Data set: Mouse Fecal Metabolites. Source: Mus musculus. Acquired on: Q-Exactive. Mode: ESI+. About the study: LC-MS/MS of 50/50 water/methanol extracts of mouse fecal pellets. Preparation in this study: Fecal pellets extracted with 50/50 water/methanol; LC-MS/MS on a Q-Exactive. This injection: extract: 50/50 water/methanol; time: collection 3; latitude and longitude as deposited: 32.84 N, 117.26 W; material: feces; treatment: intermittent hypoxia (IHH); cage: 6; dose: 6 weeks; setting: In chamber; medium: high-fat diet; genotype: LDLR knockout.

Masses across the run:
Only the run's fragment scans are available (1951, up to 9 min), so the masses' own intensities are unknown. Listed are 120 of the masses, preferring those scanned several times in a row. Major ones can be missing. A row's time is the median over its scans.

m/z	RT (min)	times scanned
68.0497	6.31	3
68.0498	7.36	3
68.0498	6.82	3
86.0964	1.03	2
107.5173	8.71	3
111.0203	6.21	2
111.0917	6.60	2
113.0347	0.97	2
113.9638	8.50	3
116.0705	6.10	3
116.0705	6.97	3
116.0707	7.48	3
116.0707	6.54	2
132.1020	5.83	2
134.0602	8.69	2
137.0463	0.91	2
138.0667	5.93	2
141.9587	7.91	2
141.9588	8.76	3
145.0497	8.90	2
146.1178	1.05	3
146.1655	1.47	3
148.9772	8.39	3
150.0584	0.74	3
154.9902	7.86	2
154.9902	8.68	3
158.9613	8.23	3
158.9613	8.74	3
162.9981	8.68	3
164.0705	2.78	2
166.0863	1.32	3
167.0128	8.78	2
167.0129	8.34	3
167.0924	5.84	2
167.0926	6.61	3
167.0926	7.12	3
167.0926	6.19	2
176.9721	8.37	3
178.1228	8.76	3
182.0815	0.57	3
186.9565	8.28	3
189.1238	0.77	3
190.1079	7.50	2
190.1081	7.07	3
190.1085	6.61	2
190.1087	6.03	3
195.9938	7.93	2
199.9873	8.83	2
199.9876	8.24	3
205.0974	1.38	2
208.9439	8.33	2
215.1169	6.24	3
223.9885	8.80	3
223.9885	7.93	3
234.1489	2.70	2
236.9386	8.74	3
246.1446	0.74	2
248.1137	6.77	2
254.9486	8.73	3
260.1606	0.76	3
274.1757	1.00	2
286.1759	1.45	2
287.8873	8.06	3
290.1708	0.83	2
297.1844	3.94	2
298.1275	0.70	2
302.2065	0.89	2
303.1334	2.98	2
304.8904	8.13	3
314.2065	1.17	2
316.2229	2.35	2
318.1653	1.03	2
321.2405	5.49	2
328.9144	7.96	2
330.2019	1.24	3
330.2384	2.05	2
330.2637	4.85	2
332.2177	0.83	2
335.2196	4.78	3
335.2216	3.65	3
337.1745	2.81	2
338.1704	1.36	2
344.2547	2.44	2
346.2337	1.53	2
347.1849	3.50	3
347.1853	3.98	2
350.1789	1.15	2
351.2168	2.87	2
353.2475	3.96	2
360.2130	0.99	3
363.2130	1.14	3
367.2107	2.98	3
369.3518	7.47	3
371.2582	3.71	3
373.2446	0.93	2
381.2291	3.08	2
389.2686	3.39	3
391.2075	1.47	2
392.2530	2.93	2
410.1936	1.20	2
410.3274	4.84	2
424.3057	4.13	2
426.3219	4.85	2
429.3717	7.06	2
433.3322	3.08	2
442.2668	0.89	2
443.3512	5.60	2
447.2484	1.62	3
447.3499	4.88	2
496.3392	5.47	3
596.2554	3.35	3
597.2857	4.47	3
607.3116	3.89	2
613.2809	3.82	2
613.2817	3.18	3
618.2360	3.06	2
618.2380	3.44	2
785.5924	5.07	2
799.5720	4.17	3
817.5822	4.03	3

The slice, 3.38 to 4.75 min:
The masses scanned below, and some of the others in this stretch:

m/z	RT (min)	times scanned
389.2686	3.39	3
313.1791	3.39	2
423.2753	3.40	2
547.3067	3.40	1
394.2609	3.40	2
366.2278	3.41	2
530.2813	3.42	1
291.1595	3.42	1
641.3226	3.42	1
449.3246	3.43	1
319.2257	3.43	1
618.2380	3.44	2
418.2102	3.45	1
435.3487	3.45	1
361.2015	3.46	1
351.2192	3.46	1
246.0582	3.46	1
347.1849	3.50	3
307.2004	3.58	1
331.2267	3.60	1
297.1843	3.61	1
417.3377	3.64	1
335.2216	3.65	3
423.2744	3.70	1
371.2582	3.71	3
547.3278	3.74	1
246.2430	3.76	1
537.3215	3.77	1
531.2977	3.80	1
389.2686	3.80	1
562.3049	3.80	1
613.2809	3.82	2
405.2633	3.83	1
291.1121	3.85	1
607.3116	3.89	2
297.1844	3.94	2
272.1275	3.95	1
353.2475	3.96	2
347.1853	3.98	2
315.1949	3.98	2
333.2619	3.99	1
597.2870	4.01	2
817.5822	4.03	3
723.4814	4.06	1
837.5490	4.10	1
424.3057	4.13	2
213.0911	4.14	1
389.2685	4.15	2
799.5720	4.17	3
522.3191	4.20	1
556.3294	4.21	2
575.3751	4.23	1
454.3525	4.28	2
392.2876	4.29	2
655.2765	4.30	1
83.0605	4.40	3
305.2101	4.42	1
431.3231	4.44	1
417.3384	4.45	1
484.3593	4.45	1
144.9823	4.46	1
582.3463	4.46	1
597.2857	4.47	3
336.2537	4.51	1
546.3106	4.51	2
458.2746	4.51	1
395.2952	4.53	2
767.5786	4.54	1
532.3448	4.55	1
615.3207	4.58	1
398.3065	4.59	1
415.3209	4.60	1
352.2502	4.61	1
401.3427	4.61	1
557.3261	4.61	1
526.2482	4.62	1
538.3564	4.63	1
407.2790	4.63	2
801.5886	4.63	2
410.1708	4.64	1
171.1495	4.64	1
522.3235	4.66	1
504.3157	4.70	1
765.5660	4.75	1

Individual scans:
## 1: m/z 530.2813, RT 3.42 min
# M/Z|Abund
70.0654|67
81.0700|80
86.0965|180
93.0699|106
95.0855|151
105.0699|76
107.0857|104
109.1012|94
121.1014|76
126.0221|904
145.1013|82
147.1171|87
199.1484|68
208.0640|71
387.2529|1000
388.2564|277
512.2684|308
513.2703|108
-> Ion formula probably C26H44NO8S+. Estimated probability 0.88.
Peak assignments:
  m/z 70.0654 C4H8N+
  m/z 81.0700 C6H9+
  m/z 86.0965 C5H12N+
  m/z 93.0699 C7H9+
  m/z 95.0855 C7H11+
  m/z 105.0699 C8H9+
  m/z 107.0857 C8H11+
  m/z 109.1012 C8H13+
  m/z 121.1014 C9H13+
  m/z 126.0221 C2H8NO3S+
  m/z 145.1013 C11H13+
  m/z 147.1171 C11H15+
  m/z 199.1484 C15H19+
  m/z 208.0640 C7H14NO4S+
  m/z 387.2529 C24H35O4+
  m/z 512.2684 C26H42NO7S+

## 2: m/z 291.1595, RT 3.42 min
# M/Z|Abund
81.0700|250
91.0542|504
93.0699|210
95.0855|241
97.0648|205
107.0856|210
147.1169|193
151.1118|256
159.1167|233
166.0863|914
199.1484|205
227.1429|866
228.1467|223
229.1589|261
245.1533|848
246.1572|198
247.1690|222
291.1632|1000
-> Neutral losses: CO2 to 247.1690, CH2O2 to 245.1533, CH2O2 + H2O to 227.1429, C5H8O4 to 159.1167. Fragments with one fitting formula: 159.1167 C12H15+, 147.1169 C11H15+, 107.0856 C8H11+, 95.0855 C7H11+, 93.0699 C7H9+, 91.0542 C7H7+, 81.0700 C6H9+. Possible markers: 91.0542 (benzyl or tropylium). No formula scored well. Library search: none.

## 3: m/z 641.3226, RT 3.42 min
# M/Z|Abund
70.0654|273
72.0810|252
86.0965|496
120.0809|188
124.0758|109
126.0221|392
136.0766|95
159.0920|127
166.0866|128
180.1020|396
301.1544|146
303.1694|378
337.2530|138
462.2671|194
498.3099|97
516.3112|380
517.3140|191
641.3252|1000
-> Fragments with one fitting formula: 136.0766 C8H10NO+, 120.0809 C8H10N+, 86.0965 C5H12N+, 72.0810 C4H10N+, 70.0654 C4H8N+. Possible markers: 136.0766 (tyrosine immonium), 120.0809 (phenylalanine immonium), 86.0965 (leucine or isoleucine immonium). No formula scored well. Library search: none.

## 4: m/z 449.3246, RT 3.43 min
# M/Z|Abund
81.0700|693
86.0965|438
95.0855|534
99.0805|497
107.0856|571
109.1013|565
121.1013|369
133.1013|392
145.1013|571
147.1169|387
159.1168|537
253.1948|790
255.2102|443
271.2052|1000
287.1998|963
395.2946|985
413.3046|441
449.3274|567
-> Neutral losses: 2 H2O to 413.3046, 3 H2O to 395.2946. Fragments with one fitting formula: 159.1168 C12H15+, 147.1169 C11H15+, 145.1013 C11H13+, 133.1013 C10H13+, 121.1013 C9H13+, 109.1013 C8H13+, 107.0856 C8H11+, 95.0855 C7H11+, 86.0965 C5H12N+, 81.0700 C6H9+. Possible markers: 86.0965 (leucine or isoleucine immonium). No formula scored well. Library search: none.

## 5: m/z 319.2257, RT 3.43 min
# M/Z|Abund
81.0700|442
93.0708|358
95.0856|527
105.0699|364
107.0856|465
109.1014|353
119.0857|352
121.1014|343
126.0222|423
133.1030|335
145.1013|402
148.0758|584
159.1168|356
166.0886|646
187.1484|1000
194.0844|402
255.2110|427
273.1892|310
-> Neutral losses: CH2O2 + H2O to 255.2110. Fragments with one fitting formula: 159.1168 C12H15+, 145.1013 C11H13+, 121.1014 C9H13+, 119.0857 C9H11+, 109.1014 C8H13+, 107.0856 C8H11+, 105.0699 C8H9+, 95.0856 C7H11+, 93.0708 C7H9+, 81.0700 C6H9+. No formula scored well. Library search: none.

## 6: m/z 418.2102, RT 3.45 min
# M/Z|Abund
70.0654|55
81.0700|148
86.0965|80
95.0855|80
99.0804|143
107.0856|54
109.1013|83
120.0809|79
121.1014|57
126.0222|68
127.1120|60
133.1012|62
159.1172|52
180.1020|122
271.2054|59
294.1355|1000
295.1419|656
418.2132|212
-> Fragments with one fitting formula: 159.1172 C12H15+, 133.1012 C10H13+, 121.1014 C9H13+, 120.0809 C8H10N+, 109.1013 C8H13+, 107.0856 C8H11+, 95.0855 C7H11+, 86.0965 C5H12N+, 81.0700 C6H9+, 70.0654 C4H8N+. No formula scored well. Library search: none.

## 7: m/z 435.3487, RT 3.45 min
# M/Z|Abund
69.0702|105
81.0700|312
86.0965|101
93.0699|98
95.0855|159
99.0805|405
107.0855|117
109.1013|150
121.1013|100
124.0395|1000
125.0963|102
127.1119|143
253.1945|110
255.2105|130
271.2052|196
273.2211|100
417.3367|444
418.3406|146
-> Neutral losses: H2O to 417.3367. Fragments with one fitting formula: 121.1013 C9H13+, 109.1013 C8H13+, 107.0855 C8H11+, 95.0855 C7H11+, 93.0699 C7H9+, 86.0965 C5H12N+, 81.0700 C6H9+, 69.0702 C5H9+. No formula scored well. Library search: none.

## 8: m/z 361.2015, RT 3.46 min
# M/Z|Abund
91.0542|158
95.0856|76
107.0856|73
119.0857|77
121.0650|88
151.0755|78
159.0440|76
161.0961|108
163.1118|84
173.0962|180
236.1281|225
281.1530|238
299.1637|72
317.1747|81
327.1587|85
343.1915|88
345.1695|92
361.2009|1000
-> Neutral losses: H2O to 343.1915. Fragments with one fitting formula: 119.0857 C9H11+, 107.0856 C8H11+, 95.0856 C7H11+, 91.0542 C7H7+. Possible markers: 91.0542 (benzyl or tropylium). No formula scored well. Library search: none.

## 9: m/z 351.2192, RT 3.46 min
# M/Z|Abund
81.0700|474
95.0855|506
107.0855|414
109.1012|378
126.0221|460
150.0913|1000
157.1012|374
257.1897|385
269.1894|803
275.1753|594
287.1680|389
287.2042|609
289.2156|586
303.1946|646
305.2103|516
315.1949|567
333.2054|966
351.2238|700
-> Neutral losses: CH2O2 + H2O to 287.2042. Fragments with one fitting formula: 157.1012 C12H13+, 109.1012 C8H13+, 107.0855 C8H11+, 95.0855 C7H11+, 81.0700 C6H9+. No formula scored well. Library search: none.

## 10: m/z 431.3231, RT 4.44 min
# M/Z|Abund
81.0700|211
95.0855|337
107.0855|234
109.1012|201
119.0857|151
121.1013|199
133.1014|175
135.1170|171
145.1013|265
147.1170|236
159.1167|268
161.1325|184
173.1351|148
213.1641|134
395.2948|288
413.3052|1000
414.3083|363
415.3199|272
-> Fragments with one fitting formula: 161.1325 C12H17+, 159.1167 C12H15+, 147.1170 C11H15+, 145.1013 C11H13+, 135.1170 C10H15+, 133.1014 C10H13+, 121.1013 C9H13+, 119.0857 C9H11+, 109.1012 C8H13+, 107.0855 C8H11+, 95.0855 C7H11+, 81.0700 C6H9+. No formula scored well. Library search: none.

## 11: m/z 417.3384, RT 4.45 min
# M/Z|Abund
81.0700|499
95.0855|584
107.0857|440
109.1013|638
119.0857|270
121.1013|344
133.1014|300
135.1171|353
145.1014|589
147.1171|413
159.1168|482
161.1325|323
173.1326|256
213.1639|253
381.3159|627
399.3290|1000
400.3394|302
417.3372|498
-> Ion C27H45O3+, likely [M+H-2H2O]+ of C27H48O5; structure open. Estimated probability 0.88. Class: Steroids and steroid derivatives.
Possible structures for C27H48O5 [M+H-2H2O]+ (probability):
  CC(CO)CC(O)CC(C)C1CCC2C3C(O)CC4CC(O)CCC4(C)C3CC(O)C12C, p=0.06
  Latimerol, CC(CCCC(CO)CO)C1CCC2C3C(O)CC4CC(O)CCC4(C)C3CC(O)C12C, p=0.05
  5beta-Bufol, CC(CCCC(C)(O)CO)C1CCC2C3C(O)CC4CC(O)CCC4(C)C3CC(O)C12C, p=0.04
  something else, p=0.85
Peak assignments:
  m/z 81.0700 C6H9+
  m/z 95.0855 C7H11+
  m/z 107.0857 C8H11+
  m/z 109.1013 C8H13+
  m/z 119.0857 C9H11+
  m/z 121.1013 C9H13+
  m/z 133.1014 C10H13+
  m/z 135.1171 C10H15+
  m/z 145.1014 C11H13+
  m/z 147.1171 C11H15+
  m/z 159.1168 C12H15+
  m/z 161.1325 C12H17+
  m/z 173.1326 C13H17+
  m/z 213.1639 C16H21+
  m/z 381.3159 C27H41O+
  m/z 417.3372 C27H45O3+ (precursor)

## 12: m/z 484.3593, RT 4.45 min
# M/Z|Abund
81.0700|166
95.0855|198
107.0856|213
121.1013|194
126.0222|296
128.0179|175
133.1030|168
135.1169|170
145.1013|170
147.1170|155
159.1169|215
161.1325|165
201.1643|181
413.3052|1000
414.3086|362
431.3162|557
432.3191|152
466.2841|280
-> Ion C27H50NO6+, likely [M+NH4]+ of C27H46O6; structure open. Estimated probability 0.94. Class: Steroids and steroid derivatives.
Possible structures for C27H46O6 [M+NH4]+ (probability):
  CC(CCC(O)C(C)C(=O)O)C1CCC2C3C(O)CC4CC(O)CCC4(C)C3CC(O)C12C, p=0.09
  CC(CCCC(CO)C(=O)O)C1CCC2C3C(O)CC4CC(O)CCC4(C)C3CC(O)C12C, p=0.08
  CC(CCCC(C)C1CCC2C3C(O)CC4CC(O)CC(O)C4(C)C3CC(O)C12C)C(=O)O, p=0.03
  something else, p=0.80
Peak assignments:
  m/z 81.0700 C6H9+
  m/z 95.0855 C7H11+
  m/z 107.0856 C8H11+
  m/z 121.1013 C9H13+
  m/z 135.1169 C10H15+
  m/z 145.1013 C11H13+
  m/z 147.1170 C11H15+
  m/z 159.1169 C12H15+
  m/z 161.1325 C12H17+
  m/z 201.1643 C15H21+
  m/z 413.3052 C27H41O3+
  m/z 431.3162 C27H43O4+

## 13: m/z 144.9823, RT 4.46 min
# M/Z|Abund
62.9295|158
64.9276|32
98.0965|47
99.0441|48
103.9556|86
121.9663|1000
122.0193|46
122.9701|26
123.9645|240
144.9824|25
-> Likely inorganic or metal-containing ion. Estimated probability 0.80.

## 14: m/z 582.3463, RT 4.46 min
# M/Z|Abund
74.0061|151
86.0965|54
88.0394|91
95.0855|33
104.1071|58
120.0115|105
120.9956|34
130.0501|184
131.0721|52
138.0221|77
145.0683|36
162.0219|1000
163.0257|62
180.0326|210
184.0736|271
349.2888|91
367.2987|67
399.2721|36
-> Fragments with one fitting formula: 130.0501 C5H8NO3+, 104.1071 C5H14NO+, 88.0394 C3H6NO2+, 86.0965 C5H12N+. Tentative formulas, best first: C31H52NO7S+ 0.32. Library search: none.

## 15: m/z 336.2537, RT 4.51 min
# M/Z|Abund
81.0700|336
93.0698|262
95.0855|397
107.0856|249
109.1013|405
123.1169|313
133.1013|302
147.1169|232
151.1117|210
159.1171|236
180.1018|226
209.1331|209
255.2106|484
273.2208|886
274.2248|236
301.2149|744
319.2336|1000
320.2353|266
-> Composition C20H34NO3+; not identified further. Estimated probability 1.00.
Peak assignments:
  m/z 81.0700 C6H9+
  m/z 93.0698 C7H9+
  m/z 95.0855 C7H11+
  m/z 107.0856 C8H11+
  m/z 109.1013 C8H13+
  m/z 123.1169 C9H15+
  m/z 133.1013 C10H13+
  m/z 147.1169 C11H15+
  m/z 151.1117 C10H15O+
  m/z 159.1171 C12H15+
  m/z 180.1018 C10H14NO2+
  m/z 255.2106 C19H27+
  m/z 273.2208 C19H29O+
  m/z 301.2149 C20H29O2+

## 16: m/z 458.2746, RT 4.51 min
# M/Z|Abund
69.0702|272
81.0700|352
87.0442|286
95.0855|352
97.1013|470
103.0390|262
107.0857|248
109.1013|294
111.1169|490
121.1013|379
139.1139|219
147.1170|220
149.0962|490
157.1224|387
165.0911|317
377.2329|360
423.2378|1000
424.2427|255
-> Ion formula probably C23H40NO8+. This spectrum alone may not be enough to confirm it. Estimated probability 0.61.
Peak assignments:
  m/z 69.0702 C5H9+
  m/z 81.0700 C6H9+
  m/z 87.0442 C4H7O2+
  m/z 95.0855 C7H11+
  m/z 97.1013 C7H13+
  m/z 103.0390 C4H7O3+
  m/z 107.0857 C8H11+
  m/z 109.1013 C8H13+
  m/z 111.1169 C8H15+
  m/z 121.1013 C9H13+
  m/z 147.1170 C11H15+
  m/z 149.0962 C10H13O+
  m/z 157.1224 C9H17O2+
  m/z 165.0911 C10H13O2+
  m/z 377.2329 C22H33O5+
  m/z 423.2378 C23H35O7+

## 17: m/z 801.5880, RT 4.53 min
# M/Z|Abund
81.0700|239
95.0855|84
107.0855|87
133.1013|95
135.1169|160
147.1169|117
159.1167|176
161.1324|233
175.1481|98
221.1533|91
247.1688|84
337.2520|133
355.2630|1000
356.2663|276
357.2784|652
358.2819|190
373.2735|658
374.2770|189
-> Fragments with one fitting formula: 161.1324 C12H17+, 159.1167 C12H15+, 147.1169 C11H15+, 135.1169 C10H15+, 133.1013 C10H13+, 107.0855 C8H11+, 95.0855 C7H11+, 81.0700 C6H9+. No formula scored well. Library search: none.

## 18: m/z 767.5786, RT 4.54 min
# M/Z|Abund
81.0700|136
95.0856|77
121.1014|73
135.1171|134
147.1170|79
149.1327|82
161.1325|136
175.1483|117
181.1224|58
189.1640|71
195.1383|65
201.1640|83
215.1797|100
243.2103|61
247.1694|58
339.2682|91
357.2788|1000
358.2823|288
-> Tentatively CC(CCC(=O)OC1CCC2(C)C(CCC3C2CC(O)C2(C)C(C(C)CCC(=O)O)CCC32)C1)C1CCC2C3CCC4CC(O)CCC4(C)C3CC(O)C12C or a related isomer (C48H78O7, [M+H]+). Estimated probability 0.51.
Peak assignments:
  m/z 81.0700 C6H9+
  m/z 95.0856 C7H11+
  m/z 121.1014 C9H13+
  m/z 135.1171 C10H15+
  m/z 147.1170 C11H15+
  m/z 149.1327 C11H17+
  m/z 161.1325 C12H17+
  m/z 175.1483 C13H19+
  m/z 181.1224 C11H17O2+
  m/z 189.1640 C14H21+
  m/z 195.1383 C12H19O2+
  m/z 201.1640 C15H21+
  m/z 215.1797 C16H23+
  m/z 243.2103 C18H27+
  m/z 247.1694 C16H23O2+
  m/z 339.2682 C24H35O+
  m/z 357.2788 C24H37O2+

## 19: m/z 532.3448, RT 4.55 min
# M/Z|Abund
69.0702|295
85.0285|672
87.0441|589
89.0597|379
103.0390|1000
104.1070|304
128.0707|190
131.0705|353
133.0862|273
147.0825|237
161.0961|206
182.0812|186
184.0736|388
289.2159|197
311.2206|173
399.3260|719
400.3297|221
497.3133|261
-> Fragments with one fitting formula: 104.1070 C5H14NO+, 103.0390 C4H7O3+, 89.0597 C4H9O2+, 87.0441 C4H7O2+, 85.0285 C4H5O2+, 69.0702 C5H9+. Possible markers: 104.1070 (choline), 89.0597 (polyethylene glycol unit). No formula scored well. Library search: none.

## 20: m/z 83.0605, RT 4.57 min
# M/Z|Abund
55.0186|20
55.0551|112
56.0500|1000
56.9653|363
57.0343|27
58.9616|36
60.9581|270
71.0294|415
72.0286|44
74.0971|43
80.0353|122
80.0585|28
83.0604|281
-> Composition C4H7N2+; not identified further. A better scan would help confirm this.

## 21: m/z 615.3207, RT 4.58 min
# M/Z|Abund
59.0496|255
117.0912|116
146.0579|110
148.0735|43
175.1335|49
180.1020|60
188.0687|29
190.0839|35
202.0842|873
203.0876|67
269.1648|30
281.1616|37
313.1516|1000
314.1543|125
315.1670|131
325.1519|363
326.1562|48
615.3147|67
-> [M+Na]+ of C33H44N4O6; best candidate, uncertain: Urobilinogen, CCC1=C(C)C(Cc2[nH]c(Cc3[nH]c(CC4NC(=O)C(C)=C4CC)c(C)c3CCC(=O)O)c(CCC(=O)O)c2C)NC1=O. Estimated probability 0.54. Class: Tetrapyrroles and derivatives.
Possible structures for C33H44N4O6 [M+Na]+ (probability):
  Urobilinogen, CCC1=C(C)C(Cc2[nH]c(Cc3[nH]c(CC4NC(=O)C(C)=C4CC)c(C)c3CCC(=O)O)c(CCC(=O)O)c2C)NC1=O, p=0.54
  CCC1=C(C)C(Cc2[nH]c(Cc3[nH]c(CC4NC(=O)C(CC)=C4C)c(C)c3CCC(=O)O)c(CCC(=O)O)c2C)NC1=O, p=0.16
  something else, p=0.30
Peak assignments:
  m/z 59.0496 C3H7O+
  m/z 117.0912 C6H13O2+
  m/z 146.0579 C7H9NNaO+
  m/z 148.0735 C7H11NNaO+
  m/z 175.1335 C9H19O3+
  m/z 180.1020 C10H14NO2+
  m/z 202.0842 C10H13NNaO2+
  m/z 615.3147 C33H44N4NaO6+ (precursor)

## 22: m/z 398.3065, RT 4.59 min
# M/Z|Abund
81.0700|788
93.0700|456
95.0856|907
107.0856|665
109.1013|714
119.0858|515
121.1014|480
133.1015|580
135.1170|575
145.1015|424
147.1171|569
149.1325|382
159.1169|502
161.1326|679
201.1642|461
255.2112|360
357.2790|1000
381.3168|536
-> Ion formula probably C26H40NO2+. Estimated probability 0.54.
Peak assignments:
  m/z 81.0700 C6H9+
  m/z 93.0700 C7H9+
  m/z 95.0856 C7H11+
  m/z 107.0856 C8H11+
  m/z 109.1013 C8H13+
  m/z 119.0858 C9H11+
  m/z 121.1014 C9H13+
  m/z 133.1015 C10H13+
  m/z 135.1170 C10H15+
  m/z 145.1015 C11H13+
  m/z 147.1171 C11H15+
  m/z 149.1325 C11H17+
  m/z 159.1169 C12H15+
  m/z 161.1326 C12H17+
  m/z 201.1642 C15H21+
  m/z 255.2112 C19H27+
  m/z 357.2790 C24H37O2+

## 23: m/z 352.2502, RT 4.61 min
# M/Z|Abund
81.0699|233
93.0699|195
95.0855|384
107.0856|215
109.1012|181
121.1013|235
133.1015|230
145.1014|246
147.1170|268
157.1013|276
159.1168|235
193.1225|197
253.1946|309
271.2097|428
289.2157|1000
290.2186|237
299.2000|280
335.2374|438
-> Ion C20H34NO4+, likely [M+NH4]+ of C20H30O4; structure open. A better scan would help confirm this. Estimated probability 0.89.
Peak assignments:
  m/z 81.0699 C6H9+
  m/z 93.0699 C7H9+
  m/z 95.0855 C7H11+
  m/z 107.0856 C8H11+
  m/z 109.1012 C8H13+
  m/z 121.1013 C9H13+
  m/z 133.1015 C10H13+
  m/z 145.1014 C11H13+
  m/z 147.1170 C11H15+
  m/z 157.1013 C12H13+
  m/z 159.1168 C12H15+
  m/z 193.1225 C12H17O2+
  m/z 253.1946 C19H25+
  m/z 289.2157 C19H29O2+
  m/z 299.2000 C20H27O2+

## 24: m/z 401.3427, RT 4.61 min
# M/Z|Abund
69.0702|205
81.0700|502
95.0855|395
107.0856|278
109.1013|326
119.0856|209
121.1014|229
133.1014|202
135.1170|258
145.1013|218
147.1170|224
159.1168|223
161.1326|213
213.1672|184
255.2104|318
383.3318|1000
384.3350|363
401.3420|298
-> [M+H-2H2O]+ of C27H48O4; probably 5beta-cholestane-3alpha,7alpha,12alpha,26-tetrol, CC(CO)CCCC(C)C1CCC2C3C(O)CC4CC(O)CCC4(C)C3CC(O)C12C or a near isomer. Estimated probability 0.78. Class: Steroids and steroid derivatives.
Possible structures for C27H48O4 [M+H-2H2O]+ (probability):
  5beta-cholestane-3alpha,7alpha,12alpha,26-tetrol, CC(CO)CCCC(C)C1CCC2C3C(O)CC4CC(O)CCC4(C)C3CC(O)C12C, p=0.25
  something else, p=0.75
Peak assignments:
  m/z 69.0702 C5H9+
  m/z 81.0700 C6H9+
  m/z 95.0855 C7H11+
  m/z 107.0856 C8H11+
  m/z 109.1013 C8H13+
  m/z 119.0856 C9H11+
  m/z 121.1014 C9H13+
  m/z 133.1014 C10H13+
  m/z 135.1170 C10H15+
  m/z 145.1013 C11H13+
  m/z 147.1170 C11H15+
  m/z 159.1168 C12H15+
  m/z 161.1326 C12H17+
  m/z 255.2104 C19H27+
  m/z 383.3318 C27H43O+
  m/z 401.3420 C27H45O2+ (precursor)

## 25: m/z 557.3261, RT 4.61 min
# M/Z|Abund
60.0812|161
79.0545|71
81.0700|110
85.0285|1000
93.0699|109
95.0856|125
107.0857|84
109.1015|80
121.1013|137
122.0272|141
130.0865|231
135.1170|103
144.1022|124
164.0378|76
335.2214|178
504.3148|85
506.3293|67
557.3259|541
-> Fragments with one fitting formula: 135.1170 C10H15+, 121.1013 C9H13+, 109.1015 C8H13+, 107.0857 C8H11+, 95.0856 C7H11+, 93.0699 C7H9+, 85.0285 C4H5O2+, 81.0700 C6H9+, 79.0545 C6H7+, 60.0812 C3H10N+. Possible markers: 85.0285 (the acylcarnitine marker). Tentative formulas, best first: C28H49N2O7S+ 0.16. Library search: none.

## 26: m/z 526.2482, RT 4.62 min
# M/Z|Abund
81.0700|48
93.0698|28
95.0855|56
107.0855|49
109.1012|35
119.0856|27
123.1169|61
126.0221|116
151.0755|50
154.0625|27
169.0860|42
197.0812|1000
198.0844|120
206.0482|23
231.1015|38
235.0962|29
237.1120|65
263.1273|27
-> Fragments with one fitting formula: 123.1169 C9H15+, 95.0855 C7H11+. No formula scored well. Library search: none.

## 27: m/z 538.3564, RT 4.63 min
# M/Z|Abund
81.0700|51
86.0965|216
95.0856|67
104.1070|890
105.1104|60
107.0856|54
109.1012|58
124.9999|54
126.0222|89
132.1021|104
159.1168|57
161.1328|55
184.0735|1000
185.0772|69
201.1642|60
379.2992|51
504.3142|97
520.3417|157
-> Fragments with one fitting formula: 161.1328 C12H17+, 159.1168 C12H15+, 109.1012 C8H13+, 107.0856 C8H11+, 104.1070 C5H14NO+, 95.0856 C7H11+, 86.0965 C5H12N+, 81.0700 C6H9+. Possible markers: 104.1070 (choline). No formula scored well. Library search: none.

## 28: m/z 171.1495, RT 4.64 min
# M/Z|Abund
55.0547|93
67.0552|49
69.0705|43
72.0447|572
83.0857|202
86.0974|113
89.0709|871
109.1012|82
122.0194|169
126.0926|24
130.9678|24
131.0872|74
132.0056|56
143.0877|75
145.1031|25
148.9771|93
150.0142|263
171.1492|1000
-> [M+H]+ of C9H18N2O; best candidate, uncertain: 3-Cyclohexyl-1,1-dimethylurea, CN(C)C(=O)NC1CCCCC1. Estimated probability 0.62.
Possible structures for C9H18N2O [M+H]+ (probability):
  3-Cyclohexyl-1,1-dimethylurea, CN(C)C(=O)NC1CCCCC1, p=0.62
  something else, p=0.38
Peak assignments:
  m/z 55.0547 C4H7+
  m/z 67.0552 C5H7+
  m/z 69.0705 C5H9+
  m/z 72.0447 C3H6NO+
  m/z 83.0857 C6H11+
  m/z 86.0974 C5H12N+
  m/z 89.0709 C3H9N2O+
  m/z 109.1012 C8H13+
  m/z 171.1492 C9H19N2O+ (precursor)

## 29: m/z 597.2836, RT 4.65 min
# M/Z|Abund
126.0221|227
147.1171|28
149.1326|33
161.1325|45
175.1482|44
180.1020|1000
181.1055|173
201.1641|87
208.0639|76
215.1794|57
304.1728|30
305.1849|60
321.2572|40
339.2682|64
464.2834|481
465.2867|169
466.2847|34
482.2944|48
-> [M+NH4]+ of C26H45NO9S2; probably Taurochenodeoxycholic acid 3-sulfate, CC(CCC(=O)NCCS(=O)(=O)O)C1CCC2C3C(O)CC4CC(OS(=O)(=O)O)CCC4(C)C3CCC12C or a near isomer. Estimated probability 0.79. Class: Steroids and steroid derivatives.
Possible structures for C26H45NO9S2 [M+NH4]+ (probability):
  Taurochenodeoxycholic acid 3-sulfate, CC(CCC(=O)NCCS(=O)(=O)O)C1CCC2C3C(O)CC4CC(OS(=O)(=O)O)CCC4(C)C3CCC12C, p=0.44
  Taurochenodeoxycholic acid 7-sulfate, CC(CCC(=O)NCCS(=O)(=O)O)C1CCC2C3C(OS(=O)(=O)O)CC4CC(O)CCC4(C)C3CCC12C, p=0.08
  taurodeoxycholic acid 3-sulfate, CC(CCC(=O)NCCS(=O)(=O)O)C1CCC2C3CCC4CC(OS(=O)(=O)O)CCC4(C)C3CC(O)C12C, p=0.07
  something else, p=0.41
Peak assignments:
  m/z 126.0221 C2H8NO3S+
  m/z 161.1325 C12H17+
  m/z 175.1482 C13H19+
  m/z 180.1020 C10H14NO2+
  m/z 201.1641 C15H21+
  m/z 208.0639 C7H14NO4S+
  m/z 215.1794 C16H23+
  m/z 305.1849 C17H25N2O3+
  m/z 339.2682 C24H35O+
  m/z 482.2944 C23H48NO5S2+

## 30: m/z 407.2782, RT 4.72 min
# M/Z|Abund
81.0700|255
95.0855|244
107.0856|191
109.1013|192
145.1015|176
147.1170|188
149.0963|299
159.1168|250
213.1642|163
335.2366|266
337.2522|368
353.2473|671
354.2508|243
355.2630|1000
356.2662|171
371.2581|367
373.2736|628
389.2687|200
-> Composition C24H39O5+; not identified further. Estimated probability 1.00. Class: Steroids and steroid derivatives.
Peak assignments:
  m/z 81.0700 C6H9+
  m/z 95.0855 C7H11+
  m/z 107.0856 C8H11+
  m/z 109.1013 C8H13+
  m/z 145.1015 C11H13+
  m/z 147.1170 C11H15+
  m/z 149.0963 C10H13O+
  m/z 159.1168 C12H15+
  m/z 213.1642 C16H21+
  m/z 335.2366 C24H31O+
  m/z 353.2473 C24H33O2+
  m/z 371.2581 C24H35O3+
  m/z 389.2687 C24H37O4+

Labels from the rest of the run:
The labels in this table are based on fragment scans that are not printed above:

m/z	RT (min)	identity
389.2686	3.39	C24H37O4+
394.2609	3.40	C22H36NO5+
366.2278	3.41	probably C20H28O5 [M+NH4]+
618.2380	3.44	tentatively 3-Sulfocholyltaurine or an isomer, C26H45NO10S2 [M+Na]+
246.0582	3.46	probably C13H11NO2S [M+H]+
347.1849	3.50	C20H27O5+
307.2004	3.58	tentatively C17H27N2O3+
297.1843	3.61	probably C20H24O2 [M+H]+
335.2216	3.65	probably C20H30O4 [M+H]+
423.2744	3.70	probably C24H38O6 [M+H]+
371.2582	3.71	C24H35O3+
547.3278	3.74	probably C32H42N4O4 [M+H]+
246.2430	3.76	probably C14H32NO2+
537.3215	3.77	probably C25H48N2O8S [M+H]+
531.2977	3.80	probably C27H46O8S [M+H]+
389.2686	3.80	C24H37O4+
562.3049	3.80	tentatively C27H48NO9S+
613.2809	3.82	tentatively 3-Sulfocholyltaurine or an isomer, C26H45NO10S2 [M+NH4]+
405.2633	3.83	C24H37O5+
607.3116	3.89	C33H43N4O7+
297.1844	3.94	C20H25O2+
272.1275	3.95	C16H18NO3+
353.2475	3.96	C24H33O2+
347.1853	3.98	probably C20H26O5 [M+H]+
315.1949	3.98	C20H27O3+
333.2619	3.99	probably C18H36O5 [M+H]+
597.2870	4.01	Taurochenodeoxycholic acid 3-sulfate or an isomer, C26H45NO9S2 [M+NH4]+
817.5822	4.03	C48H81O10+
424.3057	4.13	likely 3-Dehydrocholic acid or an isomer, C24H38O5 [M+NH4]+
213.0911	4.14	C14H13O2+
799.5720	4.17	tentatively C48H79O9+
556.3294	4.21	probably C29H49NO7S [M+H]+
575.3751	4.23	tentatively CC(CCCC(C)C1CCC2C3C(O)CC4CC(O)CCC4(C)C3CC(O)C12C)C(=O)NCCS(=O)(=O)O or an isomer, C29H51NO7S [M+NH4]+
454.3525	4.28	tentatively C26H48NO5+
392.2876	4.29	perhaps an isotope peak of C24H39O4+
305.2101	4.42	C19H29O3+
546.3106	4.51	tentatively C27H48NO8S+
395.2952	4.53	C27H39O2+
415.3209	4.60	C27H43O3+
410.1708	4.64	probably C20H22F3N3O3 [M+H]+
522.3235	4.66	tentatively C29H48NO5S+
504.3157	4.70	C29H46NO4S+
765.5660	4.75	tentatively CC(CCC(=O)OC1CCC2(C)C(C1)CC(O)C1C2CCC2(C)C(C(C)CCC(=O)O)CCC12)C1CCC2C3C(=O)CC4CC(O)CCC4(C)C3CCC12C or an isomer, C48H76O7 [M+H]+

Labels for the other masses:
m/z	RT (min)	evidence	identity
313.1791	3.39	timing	probably [M+H-2H2O]+ of the molecule that gives 366.2278 (C20H28O5)
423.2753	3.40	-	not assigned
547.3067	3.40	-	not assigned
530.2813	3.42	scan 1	tentatively C26H44NO8S+
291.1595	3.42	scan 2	not assigned
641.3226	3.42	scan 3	not assigned
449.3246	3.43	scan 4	not assigned
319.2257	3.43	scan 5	not assigned
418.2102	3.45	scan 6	not assigned
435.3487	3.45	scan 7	not assigned
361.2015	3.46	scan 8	not assigned
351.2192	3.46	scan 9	not assigned
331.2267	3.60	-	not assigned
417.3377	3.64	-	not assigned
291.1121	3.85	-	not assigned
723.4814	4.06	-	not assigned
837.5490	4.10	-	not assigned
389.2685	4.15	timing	probably [M+H-H2O]+ of the molecule that gives 424.3057 (likely 3-Dehydrocholic acid or an isomer)
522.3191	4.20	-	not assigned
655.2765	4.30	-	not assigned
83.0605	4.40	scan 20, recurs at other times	probably C4H7N2+ (perhaps background, or a peak's tail)
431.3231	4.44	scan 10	not assigned
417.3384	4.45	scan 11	probably C27H48O5 [M+H-2H2O]+
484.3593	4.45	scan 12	probably C27H46O6 [M+NH4]+
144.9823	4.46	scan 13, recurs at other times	probably an inorganic or metal-containing ion (perhaps background, or a peak's tail)
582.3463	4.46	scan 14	not assigned
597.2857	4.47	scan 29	likely Taurochenodeoxycholic acid 3-sulfate or an isomer, C26H45NO9S2 [M+NH4]+
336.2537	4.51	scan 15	C20H34NO3+
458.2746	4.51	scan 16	tentatively C23H40NO8+
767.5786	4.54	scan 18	tentatively CC(CCC(=O)OC1CCC2(C)C(CCC3C2CC(O)C2(C)C(C(C)CCC(=O)O)CCC32)C1)C1CCC2C3CCC4CC(O)CCC4(C)C3CC(O)C12C or an isomer, C48H78O7 [M+H]+
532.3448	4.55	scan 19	not assigned
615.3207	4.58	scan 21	tentatively Urobilinogen, C33H44N4O6 [M+Na]+
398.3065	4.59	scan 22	tentatively C26H40NO2+
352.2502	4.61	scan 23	probably C20H30O4 [M+NH4]+
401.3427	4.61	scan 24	likely 5beta-cholestane-3alpha,7alpha,12alpha,26-tetrol or an isomer, C27H48O4 [M+H-2H2O]+
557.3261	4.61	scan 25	not assigned
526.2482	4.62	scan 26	not assigned
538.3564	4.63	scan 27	not assigned
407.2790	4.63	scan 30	C24H39O5+
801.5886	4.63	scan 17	not assigned
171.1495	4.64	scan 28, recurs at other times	tentatively 3-Cyclohexyl-1,1-dimethylurea, C9H18N2O [M+H]+ (perhaps background, or a peak's tail)

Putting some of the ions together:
- At 3.41 min, 2 masses probably come from one molecule, C20H28O5: 366.2278 [M+NH4]+ and 313.1791 [M+H-2H2O]+.
- At 4.13 min, 2 masses probably come from one molecule, likely 3-Dehydrocholic acid or an isomer (C24H38O5): 424.3057 [M+NH4]+ and 389.2685 [M+H-H2O]+.